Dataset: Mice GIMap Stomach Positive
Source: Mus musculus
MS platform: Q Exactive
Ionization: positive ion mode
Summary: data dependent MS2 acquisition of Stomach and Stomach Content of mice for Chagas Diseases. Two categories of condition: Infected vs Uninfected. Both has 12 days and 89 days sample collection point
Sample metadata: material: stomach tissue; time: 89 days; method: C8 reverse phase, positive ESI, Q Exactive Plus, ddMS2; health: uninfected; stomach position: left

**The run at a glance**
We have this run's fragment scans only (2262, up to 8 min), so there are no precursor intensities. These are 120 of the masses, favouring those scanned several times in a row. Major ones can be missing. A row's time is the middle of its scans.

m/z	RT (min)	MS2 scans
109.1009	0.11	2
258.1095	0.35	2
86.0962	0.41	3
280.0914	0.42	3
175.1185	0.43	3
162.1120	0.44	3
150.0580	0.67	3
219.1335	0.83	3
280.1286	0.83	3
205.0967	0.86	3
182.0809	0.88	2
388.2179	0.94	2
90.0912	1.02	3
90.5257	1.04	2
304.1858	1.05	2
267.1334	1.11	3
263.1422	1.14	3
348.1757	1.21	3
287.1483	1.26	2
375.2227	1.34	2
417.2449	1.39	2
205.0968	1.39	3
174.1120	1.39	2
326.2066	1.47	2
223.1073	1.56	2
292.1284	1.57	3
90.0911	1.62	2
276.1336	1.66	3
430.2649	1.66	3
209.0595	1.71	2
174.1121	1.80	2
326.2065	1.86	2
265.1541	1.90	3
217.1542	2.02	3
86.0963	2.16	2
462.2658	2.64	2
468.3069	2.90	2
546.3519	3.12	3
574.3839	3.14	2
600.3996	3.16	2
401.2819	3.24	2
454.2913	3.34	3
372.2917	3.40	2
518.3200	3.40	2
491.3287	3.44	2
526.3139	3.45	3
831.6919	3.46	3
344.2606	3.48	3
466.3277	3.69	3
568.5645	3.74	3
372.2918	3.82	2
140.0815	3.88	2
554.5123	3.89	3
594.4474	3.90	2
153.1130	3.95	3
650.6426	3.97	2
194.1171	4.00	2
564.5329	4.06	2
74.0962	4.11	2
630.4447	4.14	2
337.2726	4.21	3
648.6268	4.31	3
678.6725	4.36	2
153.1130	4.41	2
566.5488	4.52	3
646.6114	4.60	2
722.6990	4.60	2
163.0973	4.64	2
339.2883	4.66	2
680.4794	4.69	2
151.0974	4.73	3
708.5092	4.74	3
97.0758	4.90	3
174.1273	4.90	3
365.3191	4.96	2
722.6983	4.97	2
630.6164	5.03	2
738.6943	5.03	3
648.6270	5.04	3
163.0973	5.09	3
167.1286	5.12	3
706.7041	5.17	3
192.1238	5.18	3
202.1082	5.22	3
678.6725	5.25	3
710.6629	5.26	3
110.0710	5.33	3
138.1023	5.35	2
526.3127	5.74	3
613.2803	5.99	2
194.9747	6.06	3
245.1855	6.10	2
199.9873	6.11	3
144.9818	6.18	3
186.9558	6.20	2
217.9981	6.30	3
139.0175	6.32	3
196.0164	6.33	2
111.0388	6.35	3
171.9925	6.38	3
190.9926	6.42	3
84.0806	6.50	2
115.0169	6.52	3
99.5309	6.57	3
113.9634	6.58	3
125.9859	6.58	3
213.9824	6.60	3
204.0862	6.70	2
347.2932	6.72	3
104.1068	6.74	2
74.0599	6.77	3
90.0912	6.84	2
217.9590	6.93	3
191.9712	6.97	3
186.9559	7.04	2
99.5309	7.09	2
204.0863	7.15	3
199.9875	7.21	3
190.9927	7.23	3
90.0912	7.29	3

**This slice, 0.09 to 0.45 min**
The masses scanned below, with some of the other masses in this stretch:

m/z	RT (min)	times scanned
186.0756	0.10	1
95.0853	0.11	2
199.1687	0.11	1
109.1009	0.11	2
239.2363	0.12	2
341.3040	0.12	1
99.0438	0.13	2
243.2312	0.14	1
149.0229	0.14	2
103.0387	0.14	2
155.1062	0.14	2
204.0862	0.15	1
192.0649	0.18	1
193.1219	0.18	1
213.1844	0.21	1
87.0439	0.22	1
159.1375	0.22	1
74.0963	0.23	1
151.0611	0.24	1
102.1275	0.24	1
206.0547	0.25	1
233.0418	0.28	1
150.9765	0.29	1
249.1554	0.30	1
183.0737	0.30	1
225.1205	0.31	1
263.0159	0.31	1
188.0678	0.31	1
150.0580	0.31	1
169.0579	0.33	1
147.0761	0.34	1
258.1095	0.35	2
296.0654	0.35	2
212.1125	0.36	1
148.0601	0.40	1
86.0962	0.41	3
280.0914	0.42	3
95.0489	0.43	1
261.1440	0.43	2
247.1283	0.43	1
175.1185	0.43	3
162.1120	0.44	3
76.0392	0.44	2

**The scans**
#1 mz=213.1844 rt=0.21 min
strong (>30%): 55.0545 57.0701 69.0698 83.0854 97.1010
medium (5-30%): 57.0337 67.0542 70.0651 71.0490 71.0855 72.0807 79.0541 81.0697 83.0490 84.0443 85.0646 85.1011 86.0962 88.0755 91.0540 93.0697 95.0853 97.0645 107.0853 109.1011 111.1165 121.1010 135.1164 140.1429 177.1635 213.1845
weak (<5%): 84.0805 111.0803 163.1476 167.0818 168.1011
Small ions: 140.1429 C9H18N+, 111.1165 C8H15+, 109.1011 C8H13+, 97.1010 C7H13+, 97.0645 C6H9O+, 95.0853 C7H11+, 85.1011 C6H13+, 85.0646 C5H9O+, 83.0854 C6H11+, 83.0490 C5H7O+, 81.0697 C6H9+, 71.0855 C5H11+, 71.0490 C4H7O+, 69.0698 C5H9+, 67.0542 C5H7+, 57.0701 C4H9+, 57.0337 C3H5O+, 55.0545 C4H7+. No confident formula. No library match.

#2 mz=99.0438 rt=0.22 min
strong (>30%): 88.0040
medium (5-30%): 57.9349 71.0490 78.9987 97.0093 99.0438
Ion formula C5H7O2+; adduct and structure open. Possibly formed in the source. Some main peaks are unassigned, so the spectrum may be mixed.

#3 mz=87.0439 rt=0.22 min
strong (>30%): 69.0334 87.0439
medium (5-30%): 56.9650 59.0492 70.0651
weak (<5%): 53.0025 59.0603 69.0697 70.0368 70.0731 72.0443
Mass differences fit H2O to 69.0334, CO to 59.0492. Small ions: 69.0334 C4H5O+, 59.0492 C3H7O+. No confident formula. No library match.

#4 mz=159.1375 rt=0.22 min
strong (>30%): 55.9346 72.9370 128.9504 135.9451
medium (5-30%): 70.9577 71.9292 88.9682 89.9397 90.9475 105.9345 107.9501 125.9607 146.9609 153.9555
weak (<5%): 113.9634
Reads as inorganic or metal-containing ion.

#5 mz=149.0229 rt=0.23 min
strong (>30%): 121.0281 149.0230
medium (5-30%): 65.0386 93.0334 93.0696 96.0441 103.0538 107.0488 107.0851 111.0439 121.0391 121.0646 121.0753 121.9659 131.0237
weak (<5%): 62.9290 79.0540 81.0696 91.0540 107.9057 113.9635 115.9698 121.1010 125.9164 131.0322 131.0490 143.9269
Ion formula C8H5O3+; adduct and structure open.

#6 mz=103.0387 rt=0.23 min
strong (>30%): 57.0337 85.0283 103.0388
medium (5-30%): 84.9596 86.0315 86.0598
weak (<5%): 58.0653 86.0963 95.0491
Tentative composition C4H7O3+. Possibly formed in the source.
Peaks: 103.0388 C4H7O3+ precursor | 85.0283 C4H5O2+ (loss of H2O) | 57.0337 C3H5O+ (loss of CH2O2)

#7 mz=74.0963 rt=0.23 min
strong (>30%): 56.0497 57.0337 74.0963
Ion formula C4H12N+; adduct and structure open.

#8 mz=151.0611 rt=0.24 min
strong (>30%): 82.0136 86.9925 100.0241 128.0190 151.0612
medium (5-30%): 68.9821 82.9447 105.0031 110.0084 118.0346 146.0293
Ion formula C6H7N4O+; adduct and structure open. This scan alone may not settle the call. Some main peaks are unassigned, so the spectrum may be mixed.

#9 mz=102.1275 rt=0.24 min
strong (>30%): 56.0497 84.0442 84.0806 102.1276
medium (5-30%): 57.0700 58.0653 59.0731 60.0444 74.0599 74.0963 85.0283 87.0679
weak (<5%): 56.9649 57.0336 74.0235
C6H16N+; most likely C6H15N as [M+H]+. No structure assigned.

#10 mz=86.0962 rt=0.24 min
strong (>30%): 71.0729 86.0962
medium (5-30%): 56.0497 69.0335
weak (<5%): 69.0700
Ion formula C5H12N+; adduct and structure open. This scan alone may not settle the call.
Peaks: 86.0962 C5H12N+ precursor | 69.0700 C5H9+ (loss of NH3) | 56.0497 C3H6N+ (loss of C2H6)

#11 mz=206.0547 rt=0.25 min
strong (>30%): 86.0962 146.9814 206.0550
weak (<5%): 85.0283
[M+Na]+ of C5H14NO4P, probably Phosphocholine, C[N+](C)(C)CCOP(=O)([O-])O.
Ranked candidates for C5H14NO4P [M+Na]+: Phosphocholine, C[N+](C)(C)CCOP(=O)([O-])O 90% | other 10%
Peaks: 206.0550 C5H14NNaO4P+ precursor | 146.9814 C2H5NaO4P+ (loss of C3H9N) | 86.0962 C5H12N+ (loss of H2NaO4P)

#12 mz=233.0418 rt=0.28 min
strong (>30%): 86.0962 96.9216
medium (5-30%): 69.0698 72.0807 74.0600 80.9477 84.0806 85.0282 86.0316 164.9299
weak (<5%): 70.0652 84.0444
Small ions: 85.0282 C4H5O2+, 84.0806 C5H10N+, 74.0600 C3H8NO+, 72.0807 C4H10N+. No confident formula. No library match.

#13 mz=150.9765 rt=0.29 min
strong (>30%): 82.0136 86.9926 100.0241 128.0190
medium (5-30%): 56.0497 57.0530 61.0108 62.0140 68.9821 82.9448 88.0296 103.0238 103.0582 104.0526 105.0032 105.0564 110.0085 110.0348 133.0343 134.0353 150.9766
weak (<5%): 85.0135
No confident formula. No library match.

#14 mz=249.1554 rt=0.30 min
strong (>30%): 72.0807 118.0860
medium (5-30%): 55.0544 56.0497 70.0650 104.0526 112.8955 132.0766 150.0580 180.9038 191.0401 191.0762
Small ions: 118.0860 C5H12NO2+, 72.0807 C4H10N+, 70.0650 C4H8N+, 56.0497 C3H6N+. Formula candidates: C9H21N4O4+ 0.12. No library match.

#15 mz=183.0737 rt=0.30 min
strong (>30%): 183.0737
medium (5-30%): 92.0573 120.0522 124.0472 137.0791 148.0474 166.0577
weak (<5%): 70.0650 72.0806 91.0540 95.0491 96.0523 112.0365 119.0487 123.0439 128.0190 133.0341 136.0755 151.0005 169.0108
Ion formula C6H12N2NaO3+; adduct and structure open. This ion alone may not settle the call.

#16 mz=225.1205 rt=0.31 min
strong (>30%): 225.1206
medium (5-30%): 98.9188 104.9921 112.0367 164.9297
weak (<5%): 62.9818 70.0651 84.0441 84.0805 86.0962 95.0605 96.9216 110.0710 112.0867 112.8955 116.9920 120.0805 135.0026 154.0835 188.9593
Tentative composition C9H18N2NaO3+. This scan alone may not settle the call.

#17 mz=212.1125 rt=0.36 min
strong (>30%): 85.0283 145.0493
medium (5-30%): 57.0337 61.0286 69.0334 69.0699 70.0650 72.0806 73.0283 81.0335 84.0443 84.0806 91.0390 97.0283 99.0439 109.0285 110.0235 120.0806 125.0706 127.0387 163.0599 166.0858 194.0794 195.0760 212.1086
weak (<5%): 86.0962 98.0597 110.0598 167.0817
[M+NH4]+ of C7H14O6; probably Methyl beta-galactoside, COC1OC(CO)C(O)C(O)C1O or a near isomer. Class: Organooxygen compounds.
Peaks: 163.0599 C6H11O5+ | 145.0493 C6H9O4+ | 127.0387 C6H7O3+ | 109.0285 C6H5O2+ | 99.0439 C5H7O2+ | 97.0283 C5H5O2+ | 91.0390 C3H7O3+ (loss of C4H11NO3) | 85.0283 C4H5O2+ | 81.0335 C5H5O+ | 73.0283 C3H5O2+ | 69.0699 C5H9+ | 69.0334 C4H5O+ | 61.0286 C2H5O2+ (loss of C5H13NO4) | 57.0337 C3H5O+

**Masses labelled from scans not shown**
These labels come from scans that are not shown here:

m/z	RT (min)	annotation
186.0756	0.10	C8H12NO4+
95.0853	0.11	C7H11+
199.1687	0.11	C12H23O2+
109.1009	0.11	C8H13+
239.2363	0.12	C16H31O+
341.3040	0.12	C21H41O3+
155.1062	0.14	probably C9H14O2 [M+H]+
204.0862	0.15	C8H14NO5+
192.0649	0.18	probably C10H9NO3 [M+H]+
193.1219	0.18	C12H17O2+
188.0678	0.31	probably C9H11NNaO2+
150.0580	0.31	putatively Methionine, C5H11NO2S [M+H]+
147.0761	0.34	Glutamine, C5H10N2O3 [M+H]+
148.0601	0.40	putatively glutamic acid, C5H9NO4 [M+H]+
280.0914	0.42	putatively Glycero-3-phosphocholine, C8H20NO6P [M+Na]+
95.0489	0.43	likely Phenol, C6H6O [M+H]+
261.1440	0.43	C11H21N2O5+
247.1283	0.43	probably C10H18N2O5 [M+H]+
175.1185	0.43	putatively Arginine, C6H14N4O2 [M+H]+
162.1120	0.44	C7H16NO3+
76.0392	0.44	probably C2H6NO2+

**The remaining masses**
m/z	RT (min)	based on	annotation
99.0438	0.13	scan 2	probably C5H7O2+ (the spectrum may be mixed)
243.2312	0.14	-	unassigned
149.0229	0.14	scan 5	probably C8H5O3+
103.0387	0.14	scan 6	tentatively C4H7O3+
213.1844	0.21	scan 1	unassigned
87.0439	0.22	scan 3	unassigned
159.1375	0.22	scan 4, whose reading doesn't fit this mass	unassigned
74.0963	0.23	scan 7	probably C4H12N+
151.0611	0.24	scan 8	probably C6H7N4O+ (the spectrum may be mixed)
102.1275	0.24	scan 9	probably C6H15N [M+H]+
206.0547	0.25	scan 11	likely Phosphocholine, C5H14NO4P [M+Na]+
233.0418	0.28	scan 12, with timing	probably [M+K]+ of the molecule that gives 212.1125 (likely Methyl beta-galactoside or an isomer)
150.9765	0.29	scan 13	unassigned
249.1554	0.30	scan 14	unassigned
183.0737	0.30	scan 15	probably C6H12N2NaO3+
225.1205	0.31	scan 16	tentatively C9H18N2NaO3+
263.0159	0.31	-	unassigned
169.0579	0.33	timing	probably [M+Na]+ of the molecule that gives 147.0761 (Glutamine)
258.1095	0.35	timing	probably [M+H]+ of the molecule that gives 280.0914 (putatively Glycero-3-phosphocholine)
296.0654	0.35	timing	probably [M+K]+ of the molecule that gives 280.0914 (putatively Glycero-3-phosphocholine)
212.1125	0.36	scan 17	likely Methyl beta-galactoside or an isomer, C7H14O6 [M+NH4]+
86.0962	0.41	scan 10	probably C5H12N+

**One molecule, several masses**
- At 0.34 min, 2 masses probably come from one molecule, Glutamine (C5H10N2O3): 147.0761 [M+H]+ and 169.0579 [M+Na]+.
- At 0.36 min, 2 masses probably come from one molecule, likely Methyl beta-galactoside or an isomer (C7H14O6): 212.1125 [M+NH4]+ and 233.0418 [M+K]+.
- At 0.42 min, 3 masses probably come from one molecule, putatively Glycero-3-phosphocholine (C8H20NO6P): 280.0914 [M+Na]+, 258.1095 [M+H]+ and 296.0654 [M+K]+.